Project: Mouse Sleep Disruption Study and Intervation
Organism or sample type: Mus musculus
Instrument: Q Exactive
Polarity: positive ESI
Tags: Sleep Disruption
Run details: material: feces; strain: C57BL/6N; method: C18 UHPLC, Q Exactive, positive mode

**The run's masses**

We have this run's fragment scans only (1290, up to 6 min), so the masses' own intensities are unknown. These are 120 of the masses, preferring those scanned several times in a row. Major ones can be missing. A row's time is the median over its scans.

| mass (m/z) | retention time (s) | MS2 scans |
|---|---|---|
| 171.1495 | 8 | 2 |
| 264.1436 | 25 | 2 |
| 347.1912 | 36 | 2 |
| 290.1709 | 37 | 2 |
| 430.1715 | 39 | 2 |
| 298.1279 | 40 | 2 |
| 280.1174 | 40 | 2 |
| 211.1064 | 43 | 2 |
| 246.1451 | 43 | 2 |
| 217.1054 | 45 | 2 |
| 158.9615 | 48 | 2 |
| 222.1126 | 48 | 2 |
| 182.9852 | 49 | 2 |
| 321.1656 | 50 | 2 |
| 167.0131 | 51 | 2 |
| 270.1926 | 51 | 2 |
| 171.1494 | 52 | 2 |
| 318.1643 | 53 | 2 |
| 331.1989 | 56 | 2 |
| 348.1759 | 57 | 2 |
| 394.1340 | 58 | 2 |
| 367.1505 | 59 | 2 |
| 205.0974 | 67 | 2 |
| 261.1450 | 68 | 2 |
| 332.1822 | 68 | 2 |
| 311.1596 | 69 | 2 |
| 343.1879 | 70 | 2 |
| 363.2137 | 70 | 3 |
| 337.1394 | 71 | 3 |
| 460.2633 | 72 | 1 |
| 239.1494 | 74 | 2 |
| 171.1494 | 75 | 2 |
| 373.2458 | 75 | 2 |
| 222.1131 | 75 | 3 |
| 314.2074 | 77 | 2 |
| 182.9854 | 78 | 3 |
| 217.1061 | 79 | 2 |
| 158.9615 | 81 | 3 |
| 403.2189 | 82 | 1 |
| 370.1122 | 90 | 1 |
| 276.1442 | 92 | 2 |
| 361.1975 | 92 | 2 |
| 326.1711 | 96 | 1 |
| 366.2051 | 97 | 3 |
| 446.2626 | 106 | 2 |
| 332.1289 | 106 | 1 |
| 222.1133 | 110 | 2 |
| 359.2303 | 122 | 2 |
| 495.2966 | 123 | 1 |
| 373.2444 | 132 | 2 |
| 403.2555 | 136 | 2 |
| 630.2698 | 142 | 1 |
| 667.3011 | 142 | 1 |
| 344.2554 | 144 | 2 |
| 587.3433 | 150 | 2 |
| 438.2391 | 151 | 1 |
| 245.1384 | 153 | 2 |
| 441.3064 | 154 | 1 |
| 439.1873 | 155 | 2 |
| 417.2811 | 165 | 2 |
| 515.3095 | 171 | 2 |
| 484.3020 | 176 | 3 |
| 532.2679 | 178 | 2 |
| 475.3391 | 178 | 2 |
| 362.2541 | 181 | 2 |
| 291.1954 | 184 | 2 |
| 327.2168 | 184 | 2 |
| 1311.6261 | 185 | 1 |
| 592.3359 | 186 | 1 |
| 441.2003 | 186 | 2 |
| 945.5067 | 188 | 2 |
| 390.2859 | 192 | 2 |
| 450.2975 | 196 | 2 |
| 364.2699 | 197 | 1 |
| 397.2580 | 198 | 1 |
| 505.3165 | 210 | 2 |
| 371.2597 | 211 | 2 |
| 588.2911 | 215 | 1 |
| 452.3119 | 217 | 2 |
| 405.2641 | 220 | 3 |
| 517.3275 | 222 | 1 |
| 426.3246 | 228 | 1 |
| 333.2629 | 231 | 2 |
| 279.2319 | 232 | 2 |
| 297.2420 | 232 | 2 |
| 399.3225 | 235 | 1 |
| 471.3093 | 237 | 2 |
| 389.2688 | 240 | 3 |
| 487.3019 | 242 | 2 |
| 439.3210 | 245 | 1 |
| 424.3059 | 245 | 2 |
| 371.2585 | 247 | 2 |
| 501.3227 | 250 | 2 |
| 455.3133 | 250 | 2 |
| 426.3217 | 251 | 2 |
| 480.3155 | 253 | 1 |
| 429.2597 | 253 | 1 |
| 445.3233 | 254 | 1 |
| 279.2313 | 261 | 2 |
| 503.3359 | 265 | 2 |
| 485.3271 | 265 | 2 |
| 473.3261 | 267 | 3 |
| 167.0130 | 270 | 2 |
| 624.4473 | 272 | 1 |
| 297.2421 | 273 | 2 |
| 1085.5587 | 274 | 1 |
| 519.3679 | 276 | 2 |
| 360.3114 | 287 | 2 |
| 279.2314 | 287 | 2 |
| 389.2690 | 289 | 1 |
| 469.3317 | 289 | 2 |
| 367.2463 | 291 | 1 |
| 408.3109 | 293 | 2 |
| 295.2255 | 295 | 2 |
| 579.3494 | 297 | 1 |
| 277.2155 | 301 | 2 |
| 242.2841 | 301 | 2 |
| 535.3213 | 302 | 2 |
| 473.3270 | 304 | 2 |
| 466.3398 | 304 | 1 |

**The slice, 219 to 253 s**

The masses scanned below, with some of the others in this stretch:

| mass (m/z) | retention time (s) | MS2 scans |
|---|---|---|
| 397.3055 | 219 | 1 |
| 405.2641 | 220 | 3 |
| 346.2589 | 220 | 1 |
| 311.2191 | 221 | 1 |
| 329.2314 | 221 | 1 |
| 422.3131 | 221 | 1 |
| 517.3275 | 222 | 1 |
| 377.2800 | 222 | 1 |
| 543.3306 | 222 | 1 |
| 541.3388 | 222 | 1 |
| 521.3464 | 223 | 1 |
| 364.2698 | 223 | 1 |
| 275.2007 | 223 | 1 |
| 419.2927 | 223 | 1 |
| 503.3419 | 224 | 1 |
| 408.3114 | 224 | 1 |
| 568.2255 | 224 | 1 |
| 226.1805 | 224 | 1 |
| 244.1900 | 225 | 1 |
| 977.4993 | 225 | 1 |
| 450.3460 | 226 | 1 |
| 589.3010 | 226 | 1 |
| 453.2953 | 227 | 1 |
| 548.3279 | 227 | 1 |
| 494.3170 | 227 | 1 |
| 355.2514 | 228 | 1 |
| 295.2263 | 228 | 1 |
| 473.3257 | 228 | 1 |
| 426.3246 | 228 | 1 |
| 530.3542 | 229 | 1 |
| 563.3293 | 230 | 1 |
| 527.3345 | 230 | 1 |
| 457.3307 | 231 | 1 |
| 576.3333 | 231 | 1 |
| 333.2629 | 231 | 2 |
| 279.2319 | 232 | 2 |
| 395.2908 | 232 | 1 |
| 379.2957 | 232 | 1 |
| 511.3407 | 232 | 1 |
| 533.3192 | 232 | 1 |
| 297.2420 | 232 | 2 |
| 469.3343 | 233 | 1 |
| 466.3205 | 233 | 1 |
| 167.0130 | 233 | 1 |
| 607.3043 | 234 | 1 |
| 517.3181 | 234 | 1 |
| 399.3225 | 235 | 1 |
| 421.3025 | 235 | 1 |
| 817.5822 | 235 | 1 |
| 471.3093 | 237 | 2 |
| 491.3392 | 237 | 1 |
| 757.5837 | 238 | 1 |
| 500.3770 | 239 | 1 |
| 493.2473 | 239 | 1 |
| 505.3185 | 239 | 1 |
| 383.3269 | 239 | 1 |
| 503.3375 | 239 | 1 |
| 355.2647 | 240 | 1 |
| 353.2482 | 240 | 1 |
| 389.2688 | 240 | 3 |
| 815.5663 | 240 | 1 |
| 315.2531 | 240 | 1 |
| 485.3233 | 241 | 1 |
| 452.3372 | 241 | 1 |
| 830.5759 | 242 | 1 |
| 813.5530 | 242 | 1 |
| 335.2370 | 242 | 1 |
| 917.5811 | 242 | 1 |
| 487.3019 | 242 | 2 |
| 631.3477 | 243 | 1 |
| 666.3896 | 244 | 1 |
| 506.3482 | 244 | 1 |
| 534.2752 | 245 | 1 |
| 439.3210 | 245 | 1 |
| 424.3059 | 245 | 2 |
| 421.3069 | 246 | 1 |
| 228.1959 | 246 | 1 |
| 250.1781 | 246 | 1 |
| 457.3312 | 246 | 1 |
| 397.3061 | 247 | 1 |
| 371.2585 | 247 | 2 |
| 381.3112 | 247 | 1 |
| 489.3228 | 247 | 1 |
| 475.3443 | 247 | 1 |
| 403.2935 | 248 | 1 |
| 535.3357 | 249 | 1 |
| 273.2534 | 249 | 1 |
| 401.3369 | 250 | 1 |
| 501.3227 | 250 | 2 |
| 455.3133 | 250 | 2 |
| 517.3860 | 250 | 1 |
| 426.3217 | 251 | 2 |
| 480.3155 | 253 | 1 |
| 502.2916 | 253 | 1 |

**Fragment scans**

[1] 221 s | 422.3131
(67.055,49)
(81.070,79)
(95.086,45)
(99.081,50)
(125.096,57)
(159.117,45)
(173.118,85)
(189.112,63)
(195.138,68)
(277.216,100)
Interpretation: Probably MG 18:1;O3, C21H40O7, as [M+NH4]+.
Peak formulas, by exact mass: 67.055 = C5H7+; 81.070 = C6H9+; 95.086 = C7H11+; 99.081 = C6H11O+; 125.096 = C8H13O+; 159.117 = C12H15+; 173.118 = C9H17O3+; 189.112 = C9H17O4+; 195.138 = C12H19O2+; 277.216 = C18H29O2+

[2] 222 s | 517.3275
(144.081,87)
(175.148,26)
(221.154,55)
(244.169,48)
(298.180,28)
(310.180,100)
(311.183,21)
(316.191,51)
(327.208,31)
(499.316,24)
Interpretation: Level 4: C29H44N2O6 | [M+H]+.
Peak formulas, by exact mass: 144.081 = C10H10N+; 175.148 = C13H19+; 221.154 = C14H21O2+; 244.169 = C16H22NO+; 298.180 = C19H24NO2+; 310.180 = C20H24NO2+; 316.191 = C19H26NO3+; 327.208 = C20H27N2O2+; 499.316 = C29H43N2O5+ loss of H2O

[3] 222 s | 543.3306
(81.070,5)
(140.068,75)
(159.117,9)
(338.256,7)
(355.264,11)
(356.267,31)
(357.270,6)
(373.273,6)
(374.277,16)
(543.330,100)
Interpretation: Ion formula C30H48NaO7+; adduct and structure open. Another ion of the same compound would help confirm this.

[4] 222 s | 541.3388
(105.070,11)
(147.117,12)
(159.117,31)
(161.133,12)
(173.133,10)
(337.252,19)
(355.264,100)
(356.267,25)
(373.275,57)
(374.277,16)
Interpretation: Likely formula C29H48O9 ([M+H]+, ion C29H49O9+). Some main peaks are unassigned, so the spectrum may be mixed.

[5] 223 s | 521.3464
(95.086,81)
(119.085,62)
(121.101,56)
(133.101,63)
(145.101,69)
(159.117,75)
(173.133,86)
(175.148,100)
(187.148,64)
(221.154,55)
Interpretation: Likely formula C30H48O7 ([M+H]+, ion C30H49O7+).
Peak formulas, by exact mass: 95.086 = C7H11+; 119.085 = C9H11+; 121.101 = C9H13+; 133.101 = C10H13+; 145.101 = C11H13+; 159.117 = C12H15+; 173.133 = C13H17+; 175.148 = C13H19+; 187.148 = C14H19+; 221.154 = C14H21O2+

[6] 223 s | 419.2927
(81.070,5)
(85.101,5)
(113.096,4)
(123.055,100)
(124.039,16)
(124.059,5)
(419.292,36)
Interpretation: Candidate ion formulas, none certain: C24H39N2O4+, score 0.11.

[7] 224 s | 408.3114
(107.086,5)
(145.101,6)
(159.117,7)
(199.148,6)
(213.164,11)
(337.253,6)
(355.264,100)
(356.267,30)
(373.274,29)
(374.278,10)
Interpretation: Tentatively 7alpha-hydroxy-3-oxo-5beta-cholan-24-oate, CC(CCC(=O)O)C1CCC2C3C(O)CC4CC(=O)CCC4(C)C3CCC12C or a related isomer (C24H38O4, [M+NH4]+). Class: Steroids and steroid derivatives.
Peak formulas, by exact mass: 107.086 = C8H11+; 145.101 = C11H13+; 159.117 = C12H15+; 199.148 = C15H19+; 213.164 = C16H21+; 337.253 = C24H33O+; 355.264 = C24H35O2+ loss of 2 H2O + NH3; 373.274 = C24H37O3+ loss of H2O + NH3

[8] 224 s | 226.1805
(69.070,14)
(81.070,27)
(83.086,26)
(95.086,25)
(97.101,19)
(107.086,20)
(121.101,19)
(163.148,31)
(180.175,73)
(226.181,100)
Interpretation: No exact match. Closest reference: FA 13:1;O2 ([M+H-H2O]+ 227.1642), shifted by -0.9840 (+HN -O). That gives C13H24NO2+. Suggests O replaced by NH (such as acid to amide). The scaffold is a hypothesis.
Peak formulas, by exact mass: 69.070 = C5H9+; 81.070 = C6H9+; 83.086 = C6H11+; 95.086 = C7H11+; 97.101 = C7H13+; 107.086 = C8H11+; 121.101 = C9H13+; 163.148 = C12H19+ loss of CH5NO2; 180.175 = C12H22N+ loss of CH2O2; 226.181 = precursor

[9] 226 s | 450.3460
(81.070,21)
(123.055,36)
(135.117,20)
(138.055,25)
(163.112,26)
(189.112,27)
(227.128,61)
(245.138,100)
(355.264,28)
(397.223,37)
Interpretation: By mass alone: 138.055 C7H8NO2+, 135.117 C10H15+, 81.070 C6H9+.

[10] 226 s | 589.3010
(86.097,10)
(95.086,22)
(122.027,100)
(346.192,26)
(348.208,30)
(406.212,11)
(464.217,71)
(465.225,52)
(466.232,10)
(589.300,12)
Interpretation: Tentative composition C33H41N4O6+. Another ion of the same compound would help confirm this.
Peak formulas, by exact mass: 86.097 = C5H12N+; 95.086 = C7H11+; 346.192 = C22H24N3O+; 348.208 = C22H26N3O+; 406.212 = C24H28N3O3+; 464.217 = C26H30N3O5+; 465.225 = C26H31N3O5+•; 466.232 = C26H32N3O5+; 589.300 = precursor

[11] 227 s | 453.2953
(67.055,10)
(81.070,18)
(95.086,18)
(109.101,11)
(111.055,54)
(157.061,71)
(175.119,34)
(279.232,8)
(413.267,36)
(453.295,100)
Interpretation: Tentative composition C24H41N2O6+. A better scan would help confirm this.
Peak formulas, by exact mass: 67.055 = C5H7+; 81.070 = C6H9+; 95.086 = C7H11+; 109.101 = C8H13+; 111.055 = C5H7N2O+; 157.061 = C6H9N2O3+; 279.232 = C18H31O2+; 413.267 = C21H37N2O6+ loss of C3H4; 453.295 = precursor

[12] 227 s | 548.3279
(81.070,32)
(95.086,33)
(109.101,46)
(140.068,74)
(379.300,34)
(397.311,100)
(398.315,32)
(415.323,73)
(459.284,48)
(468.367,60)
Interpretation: Ion formula C27H50NO8S+; adduct and structure open. Class: Steroids and steroid derivatives.
Peak formulas, by exact mass: 81.070 = C6H9+; 95.086 = C7H11+; 109.101 = C8H13+; 415.323 = C24H47O3S+; 459.284 = C23H41NO8+•; 468.367 = C27H50NO5+ loss of SO3

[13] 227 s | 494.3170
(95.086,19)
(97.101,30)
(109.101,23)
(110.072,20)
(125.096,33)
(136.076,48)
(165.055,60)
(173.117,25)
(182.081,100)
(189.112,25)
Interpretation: By mass alone: 109.101 C8H13+, 97.101 C7H13+, 95.086 C7H11+.

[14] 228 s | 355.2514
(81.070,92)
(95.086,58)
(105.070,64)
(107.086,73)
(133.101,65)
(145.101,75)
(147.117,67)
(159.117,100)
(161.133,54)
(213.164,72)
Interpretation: By mass alone: 161.133 C12H17+, 147.117 C11H15+, 145.101 C11H13+, 133.101 C10H13+, 107.086 C8H11+, 105.070 C8H9+, 95.086 C7H11+, 81.070 C6H9+. Candidate ion formulas, none certain: C19H36N2O2P+, score 0.39.

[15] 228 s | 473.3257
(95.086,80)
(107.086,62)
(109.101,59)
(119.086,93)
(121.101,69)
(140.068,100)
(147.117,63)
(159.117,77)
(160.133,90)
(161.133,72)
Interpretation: Tentative composition C29H45O5+.
Peak formulas, by exact mass: 95.086 = C7H11+; 107.086 = C8H11+; 109.101 = C8H13+; 119.086 = C9H11+; 121.101 = C9H13+; 147.117 = C11H15+; 159.117 = C12H15+; 161.133 = C12H17+

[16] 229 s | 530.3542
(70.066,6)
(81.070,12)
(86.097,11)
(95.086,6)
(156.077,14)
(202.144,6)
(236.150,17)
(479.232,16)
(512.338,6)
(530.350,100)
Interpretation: By mass alone: 95.086 C7H11+, 86.097 C5H12N+, 81.070 C6H9+, 70.066 C4H8N+.

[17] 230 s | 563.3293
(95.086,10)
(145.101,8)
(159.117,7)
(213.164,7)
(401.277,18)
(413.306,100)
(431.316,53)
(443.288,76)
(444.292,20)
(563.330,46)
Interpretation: Neutral losses: C6H10O5 to 401.277. By mass alone: 159.117 C12H15+, 145.101 C11H13+, 95.086 C7H11+.

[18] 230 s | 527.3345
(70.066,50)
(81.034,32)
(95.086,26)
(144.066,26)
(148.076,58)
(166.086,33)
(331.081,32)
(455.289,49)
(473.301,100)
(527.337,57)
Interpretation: Neutral losses: 3 H2O to 473.301. By mass alone: 144.066 C6H10NO3+, 95.086 C7H11+, 81.034 C5H5O+, 70.066 C4H8N+. Candidate ion formulas, none certain: C27H47N2O8+, score 0.09.

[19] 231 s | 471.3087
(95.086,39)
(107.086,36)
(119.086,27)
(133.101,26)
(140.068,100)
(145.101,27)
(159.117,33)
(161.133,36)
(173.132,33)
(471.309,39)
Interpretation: Ion formula C29H43O5+; adduct and structure open.
Peak formulas, by exact mass: 95.086 = C7H11+; 107.086 = C8H11+; 119.086 = C9H11+; 133.101 = C10H13+; 145.101 = C11H13+; 159.117 = C12H15+; 161.133 = C12H17+; 173.132 = C13H17+; 471.309 = precursor

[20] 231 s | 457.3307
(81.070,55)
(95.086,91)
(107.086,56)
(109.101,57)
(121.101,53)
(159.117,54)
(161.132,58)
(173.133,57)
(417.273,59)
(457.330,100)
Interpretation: By mass alone: 173.133 C13H17+, 161.132 C12H17+, 159.117 C12H15+, 121.101 C9H13+, 109.101 C8H13+, 107.086 C8H11+, 95.086 C7H11+, 81.070 C6H9+.

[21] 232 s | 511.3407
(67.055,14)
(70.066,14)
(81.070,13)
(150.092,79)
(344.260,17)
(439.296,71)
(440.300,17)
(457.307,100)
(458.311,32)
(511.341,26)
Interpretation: Tentative composition C27H47N2O7+. A better scan would help confirm this.
Peak formulas, by exact mass: 67.055 = C5H7+; 70.066 = C4H8N+; 81.070 = C6H9+; 150.092 = C9H12NO+; 344.260 = C22H34NO2+; 439.296 = C27H39N2O3+; 457.307 = C27H41N2O4+ loss of 3 H2O; 511.341 = precursor

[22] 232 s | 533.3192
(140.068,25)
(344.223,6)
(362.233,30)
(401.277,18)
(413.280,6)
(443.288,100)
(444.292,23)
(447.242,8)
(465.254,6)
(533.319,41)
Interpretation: Tentative composition C27H46N2NaO7+. Another ion of the same compound would help confirm this.
Peak formulas, by exact mass: 140.068 = C5H11NNaO2+; 344.223 = C21H30NO3+; 362.233 = C21H32NO4+; 401.277 = C22H38N2NaO3+; 533.319 = precursor

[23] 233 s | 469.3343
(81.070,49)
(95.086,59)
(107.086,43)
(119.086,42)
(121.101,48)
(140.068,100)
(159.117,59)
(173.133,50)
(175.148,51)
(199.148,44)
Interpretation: By mass alone: 173.133 C13H17+, 159.117 C12H15+, 121.101 C9H13+, 119.086 C9H11+, 107.086 C8H11+, 95.086 C7H11+, 81.070 C6H9+.

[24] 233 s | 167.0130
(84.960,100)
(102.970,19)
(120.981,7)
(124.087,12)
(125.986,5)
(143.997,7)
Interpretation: Probably not a sample metabolite as such: calcium adduct ion, CaC5H7N2O2+.

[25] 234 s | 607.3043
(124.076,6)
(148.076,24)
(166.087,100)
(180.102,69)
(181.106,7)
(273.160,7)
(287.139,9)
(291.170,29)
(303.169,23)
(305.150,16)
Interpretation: Candidate ion formulas, none certain: C31H47N2O8S+, score 0.10.

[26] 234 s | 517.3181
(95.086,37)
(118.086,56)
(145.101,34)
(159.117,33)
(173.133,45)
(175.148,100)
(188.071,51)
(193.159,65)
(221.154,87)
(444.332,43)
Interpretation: By mass alone: 173.133 C13H17+, 159.117 C12H15+, 145.101 C11H13+, 118.086 C5H12NO2+, 95.086 C7H11+. Candidate ion formulas, none certain: C31H41N4O3+, score 0.26.

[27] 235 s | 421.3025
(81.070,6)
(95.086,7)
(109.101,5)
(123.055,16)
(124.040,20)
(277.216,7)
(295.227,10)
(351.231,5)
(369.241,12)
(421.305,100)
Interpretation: Likely formula C22H42N2O4 ([M+Na]+, ion C22H42N2NaO4+). Another ion of the same compound would help confirm this.
Peak formulas, by exact mass: 81.070 = C6H9+; 95.086 = C7H11+; 109.101 = C8H13+; 123.055 = C6H7N2O+; 124.040 = C6H6NO2+; 295.227 = C18H31O3+; 421.305 = precursor

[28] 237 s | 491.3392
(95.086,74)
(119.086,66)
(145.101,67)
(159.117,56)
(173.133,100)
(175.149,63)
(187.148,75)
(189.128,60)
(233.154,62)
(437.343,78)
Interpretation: By mass alone: 173.133 C13H17+, 159.117 C12H15+, 145.101 C11H13+, 119.086 C9H11+, 95.086 C7H11+.

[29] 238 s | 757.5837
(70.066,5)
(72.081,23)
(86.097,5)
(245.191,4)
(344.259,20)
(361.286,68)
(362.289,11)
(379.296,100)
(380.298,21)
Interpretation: Tentative composition C44H77N4O6+.
Peak formulas, by exact mass: 70.066 = C4H8N+; 72.081 = C4H10N+; 86.097 = C5H12N+; 245.191 = C17H25O+; 344.259 = C22H34NO2+; 361.286 = C22H37N2O2+; 379.296 = C22H39N2O3+

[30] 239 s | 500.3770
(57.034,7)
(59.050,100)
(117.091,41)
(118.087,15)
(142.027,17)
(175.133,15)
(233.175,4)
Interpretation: [M+NH4]+ of C24H50O9, probably PPG (8), CC(O)COC(C)COC(C)COC(C)COC(C)COC(C)COC(C)COC(C)CO. Class: Organooxygen compounds.
Chance of each structure for C24H50O9 [M+NH4]+: PPG (8), CC(O)COC(C)COC(C)COC(C)COC(C)COC(C)COC(C)COC(C)CO (0.70); CC(O)COC(C)COC(C)COC(C)COCC(C)OCC(C)OCC(C)OCC(C)O (0.06); not listed (0.24)
Peak formulas, by exact mass: 57.034 = C3H5O+; 59.050 = C3H7O+; 117.091 = C6H13O2+; 142.027 = C6H6O4+•; 175.133 = C9H19O3+; 233.175 = C12H25O4+

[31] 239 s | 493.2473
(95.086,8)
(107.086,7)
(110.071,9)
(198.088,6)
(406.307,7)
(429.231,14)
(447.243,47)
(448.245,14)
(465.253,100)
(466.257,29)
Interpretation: Neutral losses: CO to 465.253, CH2O2 to 447.243, CH2O2 + H2O to 429.231. By mass alone: 107.086 C8H11+, 95.086 C7H11+. Candidate ion formulas, none certain: C24H37N4O5S+, score 0.14.

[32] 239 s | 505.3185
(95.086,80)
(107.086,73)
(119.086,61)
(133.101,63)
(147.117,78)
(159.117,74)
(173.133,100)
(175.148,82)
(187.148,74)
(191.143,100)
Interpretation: Likely formula C29H44O7 ([M+H]+, ion C29H45O7+).
Peak formulas, by exact mass: 95.086 = C7H11+; 107.086 = C8H11+; 119.086 = C9H11+; 133.101 = C10H13+; 147.117 = C11H15+; 159.117 = C12H15+; 173.133 = C13H17+; 175.148 = C13H19+; 187.148 = C14H19+; 191.143 = C13H19O+

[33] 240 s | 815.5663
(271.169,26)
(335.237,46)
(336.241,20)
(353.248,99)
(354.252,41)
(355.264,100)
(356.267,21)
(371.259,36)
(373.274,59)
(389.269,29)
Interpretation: No annotation.

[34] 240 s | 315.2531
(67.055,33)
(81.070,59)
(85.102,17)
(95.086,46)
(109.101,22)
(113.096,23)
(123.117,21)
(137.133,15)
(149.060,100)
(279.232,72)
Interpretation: Ion formula C18H35O4+; adduct and structure open. Class: Fatty Acyls.
Peak formulas, by exact mass: 67.055 = C5H7+; 81.070 = C6H9+; 85.102 = C6H13+; 95.086 = C7H11+; 109.101 = C8H13+; 113.096 = C7H13O+; 123.117 = C9H15+; 137.133 = C10H17+; 279.232 = C18H31O2+ loss of 2 H2O

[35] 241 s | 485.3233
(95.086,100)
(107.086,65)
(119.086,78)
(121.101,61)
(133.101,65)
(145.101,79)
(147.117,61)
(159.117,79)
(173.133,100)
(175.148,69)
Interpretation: Likely formula C30H44O5 ([M+H]+, ion C30H45O5+).
Peak formulas, by exact mass: 95.086 = C7H11+; 107.086 = C8H11+; 119.086 = C9H11+; 121.101 = C9H13+; 133.101 = C10H13+; 145.101 = C11H13+; 147.117 = C11H15+; 159.117 = C12H15+; 173.133 = C13H17+; 175.148 = C13H19+

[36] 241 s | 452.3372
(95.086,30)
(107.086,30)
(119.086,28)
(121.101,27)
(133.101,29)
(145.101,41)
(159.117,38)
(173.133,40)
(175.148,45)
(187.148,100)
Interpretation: Ion formula C26H46NO5+; adduct and structure open.
Peak formulas, by exact mass: 95.086 = C7H11+; 107.086 = C8H11+; 119.086 = C9H11+; 121.101 = C9H13+; 133.101 = C10H13+; 145.101 = C11H13+; 159.117 = C12H15+; 173.133 = C13H17+; 175.148 = C13H19+; 187.148 = C14H19+

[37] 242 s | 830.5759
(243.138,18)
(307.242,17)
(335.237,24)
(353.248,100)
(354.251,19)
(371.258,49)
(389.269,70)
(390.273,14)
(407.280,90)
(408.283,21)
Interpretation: Likely 3-Dehydrocholic acid, CC(CCC(=O)O)C1CCC2C3C(O)CC4CC(=O)CCC4(C)C3CC(O)C12C or a close isomer (C24H38O5, [2M+NH4]+). Class: Steroids and steroid derivatives. Another ion of the same compound would help confirm this.
Peak formulas, by exact mass: 243.138 = C16H19O2+; 307.242 = C23H31+; 335.237 = C24H31O+; 353.248 = C24H33O2+; 371.258 = C24H35O3+; 389.269 = C24H37O4+; 407.280 = C24H39O5+

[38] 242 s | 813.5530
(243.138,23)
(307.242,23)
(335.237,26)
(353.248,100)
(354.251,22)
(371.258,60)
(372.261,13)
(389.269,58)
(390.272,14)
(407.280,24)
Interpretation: Ion formula C48H77O10+; adduct and structure open. Class: Steroids and steroid derivatives.
Peak formulas, by exact mass: 243.138 = C16H19O2+; 307.242 = C23H31+; 335.237 = C24H31O+; 353.248 = C24H33O2+; 371.258 = C24H35O3+; 389.269 = C24H37O4+; 407.280 = C24H39O5+

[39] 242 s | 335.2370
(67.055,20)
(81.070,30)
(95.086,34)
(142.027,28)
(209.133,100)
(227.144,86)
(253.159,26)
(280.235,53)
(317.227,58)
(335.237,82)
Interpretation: Tentative composition C24H31O+. May be an in-source fragment.
Peak formulas, by exact mass: 67.055 = C5H7+; 81.070 = C6H9+; 95.086 = C7H11+; 209.133 = C16H17+; 227.144 = C16H19O+; 253.159 = C18H21O+ loss of C6H10; 317.227 = C24H29+ loss of H2O; 335.237 = precursor

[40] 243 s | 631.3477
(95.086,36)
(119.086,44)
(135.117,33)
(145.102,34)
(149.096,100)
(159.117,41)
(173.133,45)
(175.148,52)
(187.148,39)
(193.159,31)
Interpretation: Tentative composition C35H51O10+.
Peak formulas, by exact mass: 95.086 = C7H11+; 119.086 = C9H11+; 135.117 = C10H15+; 145.102 = C11H13+; 149.096 = C10H13O+; 159.117 = C12H15+; 173.133 = C13H17+; 175.148 = C13H19+; 187.148 = C14H19+; 193.159 = C13H21O+

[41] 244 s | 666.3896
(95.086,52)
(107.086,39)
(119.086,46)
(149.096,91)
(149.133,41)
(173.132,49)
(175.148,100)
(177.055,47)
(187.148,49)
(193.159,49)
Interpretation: Likely formula C35H52O11 ([M+NH4]+, ion C35H56NO11+).
Peak formulas, by exact mass: 95.086 = C7H11+; 107.086 = C8H11+; 119.086 = C9H11+; 149.096 = C10H13O+; 149.133 = C11H17+; 173.132 = C13H17+; 175.148 = C13H19+; 177.055 = C10H9O3+; 187.148 = C14H19+; 193.159 = C13H21O+

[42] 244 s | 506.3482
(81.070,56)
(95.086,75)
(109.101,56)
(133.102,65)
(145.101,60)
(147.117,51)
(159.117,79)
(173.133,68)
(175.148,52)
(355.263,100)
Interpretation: Ion formula C29H48NO6+; adduct and structure open.
Peak formulas, by exact mass: 81.070 = C6H9+; 95.086 = C7H11+; 109.101 = C8H13+; 133.102 = C10H13+; 145.101 = C11H13+; 147.117 = C11H15+; 159.117 = C12H15+; 173.133 = C13H17+; 175.148 = C13H19+; 355.263 = C24H35O2+

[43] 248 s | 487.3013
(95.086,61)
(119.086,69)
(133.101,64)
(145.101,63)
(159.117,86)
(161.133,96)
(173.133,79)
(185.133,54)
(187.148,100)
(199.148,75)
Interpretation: Tentative composition C27H44NaO6+. Another ion of the same compound would help confirm this.
Peak formulas, by exact mass: 95.086 = C7H11+; 119.086 = C9H11+; 133.101 = C10H13+; 145.101 = C11H13+; 159.117 = C12H15+; 161.133 = C12H17+; 173.133 = C13H17+; 185.133 = C14H17+; 187.148 = C14H19+; 199.148 = C15H19+

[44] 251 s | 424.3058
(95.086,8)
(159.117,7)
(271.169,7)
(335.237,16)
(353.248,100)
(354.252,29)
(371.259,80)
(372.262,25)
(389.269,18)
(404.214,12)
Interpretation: Appears at about the same time as scan 37, and together they fit one molecule, C24H38O5, as [2M+NH4]+ there and [M+NH4]+ here. Likely 3-Dehydrocholic acid, CC(CCC(=O)O)C1CCC2C3C(O)CC4CC(=O)CCC4(C)C3CC(O)C12C or a close isomer (C24H38O5, [M+NH4]+). Class: Steroids and steroid derivatives.
Chance of each structure for C24H38O5 [M+NH4]+: 3-Dehydrocholic acid, CC(CCC(=O)O)C1CCC2C3C(O)CC4CC(=O)CCC4(C)C3CC(O)C12C (0.38); not listed (0.62)
Peak formulas, by exact mass: 95.086 = C7H11+; 159.117 = C12H15+; 335.237 = C24H31O+; 353.248 = C24H33O2+; 371.259 = C24H35O3+ loss of 2 H2O + NH3; 389.269 = C24H37O4+ loss of H2O + NH3

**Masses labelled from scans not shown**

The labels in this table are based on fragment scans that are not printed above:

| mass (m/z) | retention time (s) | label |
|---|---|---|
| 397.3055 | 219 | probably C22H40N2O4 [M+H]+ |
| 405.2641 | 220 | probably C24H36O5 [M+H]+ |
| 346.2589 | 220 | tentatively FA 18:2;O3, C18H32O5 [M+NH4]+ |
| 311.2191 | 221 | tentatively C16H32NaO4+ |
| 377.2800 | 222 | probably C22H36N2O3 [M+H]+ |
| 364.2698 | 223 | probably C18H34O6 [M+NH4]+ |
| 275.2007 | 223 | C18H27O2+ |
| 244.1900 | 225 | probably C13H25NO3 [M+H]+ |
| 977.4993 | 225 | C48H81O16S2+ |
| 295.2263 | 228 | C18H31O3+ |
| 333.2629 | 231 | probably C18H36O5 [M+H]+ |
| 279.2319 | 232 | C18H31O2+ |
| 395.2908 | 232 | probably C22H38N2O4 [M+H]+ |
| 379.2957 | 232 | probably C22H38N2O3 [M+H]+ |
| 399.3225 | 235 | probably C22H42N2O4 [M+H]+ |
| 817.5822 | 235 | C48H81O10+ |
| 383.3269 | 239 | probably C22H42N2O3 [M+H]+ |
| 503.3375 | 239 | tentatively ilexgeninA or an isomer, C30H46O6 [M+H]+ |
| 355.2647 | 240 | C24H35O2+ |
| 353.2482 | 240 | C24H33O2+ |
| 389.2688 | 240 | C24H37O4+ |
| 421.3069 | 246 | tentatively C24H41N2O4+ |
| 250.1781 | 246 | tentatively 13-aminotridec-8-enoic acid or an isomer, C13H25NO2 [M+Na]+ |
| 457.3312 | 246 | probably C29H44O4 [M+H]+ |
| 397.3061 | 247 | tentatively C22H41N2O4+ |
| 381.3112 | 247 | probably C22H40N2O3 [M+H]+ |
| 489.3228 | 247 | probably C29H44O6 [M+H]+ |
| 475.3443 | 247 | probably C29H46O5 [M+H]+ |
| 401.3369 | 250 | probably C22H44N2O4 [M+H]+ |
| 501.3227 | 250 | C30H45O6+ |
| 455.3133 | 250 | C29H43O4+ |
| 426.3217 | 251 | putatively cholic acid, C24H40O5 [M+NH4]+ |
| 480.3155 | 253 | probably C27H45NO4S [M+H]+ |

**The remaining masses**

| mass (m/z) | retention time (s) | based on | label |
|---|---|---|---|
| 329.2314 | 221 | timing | probably [M+H]+ of the molecule that gives 346.2589 (tentatively FA 18:2;O3) |
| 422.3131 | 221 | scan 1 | likely MG 18:1;O3, C21H40O7 [M+NH4]+ |
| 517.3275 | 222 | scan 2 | probably C29H44N2O6 [M+H]+ |
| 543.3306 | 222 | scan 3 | probably C30H48NaO7+ |
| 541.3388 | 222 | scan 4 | probably C29H48O9 [M+H]+ (the spectrum may be mixed) |
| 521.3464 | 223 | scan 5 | probably C30H48O7 [M+H]+ |
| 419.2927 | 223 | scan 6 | unassigned |
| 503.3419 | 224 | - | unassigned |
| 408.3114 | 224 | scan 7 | tentatively 7alpha-hydroxy-3-oxo-5beta-cholan-24-oate or an isomer, C24H38O4 [M+NH4]+ |
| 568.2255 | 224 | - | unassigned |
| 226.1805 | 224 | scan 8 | C13H24NO2+ |
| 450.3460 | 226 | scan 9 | unassigned |
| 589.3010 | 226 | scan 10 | tentatively C33H41N4O6+ |
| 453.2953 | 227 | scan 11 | tentatively C24H41N2O6+ |
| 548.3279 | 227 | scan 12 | C27H50NO8S+ |
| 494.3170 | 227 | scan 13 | unassigned |
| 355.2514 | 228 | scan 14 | unassigned |
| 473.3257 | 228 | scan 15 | tentatively C29H45O5+ |
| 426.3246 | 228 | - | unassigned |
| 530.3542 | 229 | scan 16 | unassigned |
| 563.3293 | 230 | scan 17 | unassigned |
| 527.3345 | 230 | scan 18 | unassigned |
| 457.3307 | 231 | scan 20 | unassigned |
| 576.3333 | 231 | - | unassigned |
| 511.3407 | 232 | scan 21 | tentatively C27H47N2O7+ |
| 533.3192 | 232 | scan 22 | tentatively C27H46N2NaO7+ |
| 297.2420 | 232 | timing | probably [M+H-2H2O]+ of the molecule that gives 333.2629 (C18H36O5) |
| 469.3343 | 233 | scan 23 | unassigned |
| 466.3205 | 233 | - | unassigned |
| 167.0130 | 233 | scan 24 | probably a calcium adduct ion |
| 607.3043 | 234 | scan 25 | unassigned |
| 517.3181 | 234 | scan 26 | unassigned |
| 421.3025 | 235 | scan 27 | probably C22H42N2O4 [M+Na]+ |
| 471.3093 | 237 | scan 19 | C29H43O5+ |
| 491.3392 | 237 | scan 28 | unassigned |
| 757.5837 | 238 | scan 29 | tentatively C44H77N4O6+ |
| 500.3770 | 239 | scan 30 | likely PPG (8), C24H50O9 [M+NH4]+, usually a lab contaminant |
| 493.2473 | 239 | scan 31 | unassigned |
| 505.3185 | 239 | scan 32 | probably C29H44O7 [M+H]+ |
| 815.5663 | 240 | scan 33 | unassigned |
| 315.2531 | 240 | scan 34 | C18H35O4+ |
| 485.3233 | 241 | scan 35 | probably C30H44O5 [M+H]+ |
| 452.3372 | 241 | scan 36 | C26H46NO5+ |
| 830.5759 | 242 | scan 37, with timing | probably [2M+NH4]+ of the molecule that gives 424.3059 (likely 3-Dehydrocholic acid or an isomer) |
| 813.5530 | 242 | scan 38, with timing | probably [2M+H]+ of the molecule that gives 424.3059 (likely 3-Dehydrocholic acid or an isomer) |
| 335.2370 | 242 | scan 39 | tentatively C24H31O+ |
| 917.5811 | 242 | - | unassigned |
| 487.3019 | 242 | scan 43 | tentatively C27H44NaO6+ |
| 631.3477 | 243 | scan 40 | tentatively C35H51O10+ |
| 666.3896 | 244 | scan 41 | probably C35H52O11 [M+NH4]+ |
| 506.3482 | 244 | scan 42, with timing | probably [M+NH4]+ of the molecule that gives 489.3228 (C29H44O6) |
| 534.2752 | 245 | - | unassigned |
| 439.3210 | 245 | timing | probably [M+H-H2O]+ of the molecule that gives 457.3312 (C29H44O4) |
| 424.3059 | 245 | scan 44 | likely 3-Dehydrocholic acid or an isomer, C24H38O5 [M+NH4]+ |
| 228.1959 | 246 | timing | probably [M+H]+ of the molecule that gives 250.1781 (tentatively 13-aminotridec-8-enoic acid or an isomer) |
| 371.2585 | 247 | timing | probably [M+H-2H2O]+ of the molecule that gives 424.3059 (likely 3-Dehydrocholic acid or an isomer) |
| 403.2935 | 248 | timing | probably [M+Na]+ of the molecule that gives 381.3112 (C22H40N2O3) |
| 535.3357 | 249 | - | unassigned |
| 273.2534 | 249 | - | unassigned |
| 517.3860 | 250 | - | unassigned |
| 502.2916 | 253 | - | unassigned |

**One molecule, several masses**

- At 220 s, 2 masses probably come from one molecule, tentatively FA 18:2;O3 (C18H32O5): 346.2589 [M+NH4]+ and 329.2314 [M+H]+.
- At 231 s, 2 masses probably come from one molecule, C18H36O5: 333.2629 [M+H]+ and 297.2420 [M+H-2H2O]+.
- At 245 s, 4 masses probably come from one molecule, likely 3-Dehydrocholic acid or an isomer (C24H38O5): 424.3059 [M+NH4]+, 371.2585 [M+H-2H2O]+, 813.5530 [2M+H]+ and 830.5759 [2M+NH4]+.
- At 246 s, 2 masses probably come from one molecule, tentatively 13-aminotridec-8-enoic acid or an isomer (C13H25NO2): 250.1781 [M+Na]+ and 228.1959 [M+H]+.
- At 246 s, 2 masses probably come from one molecule, C29H44O4: 457.3312 [M+H]+ and 439.3210 [M+H-H2O]+.
- At 247 s, 2 masses probably come from one molecule, C22H40N2O3: 381.3112 [M+H]+ and 403.2935 [M+Na]+.
- At 247 s, 2 masses probably come from one molecule, C29H44O6: 489.3228 [M+H]+ and 506.3482 [M+NH4]+.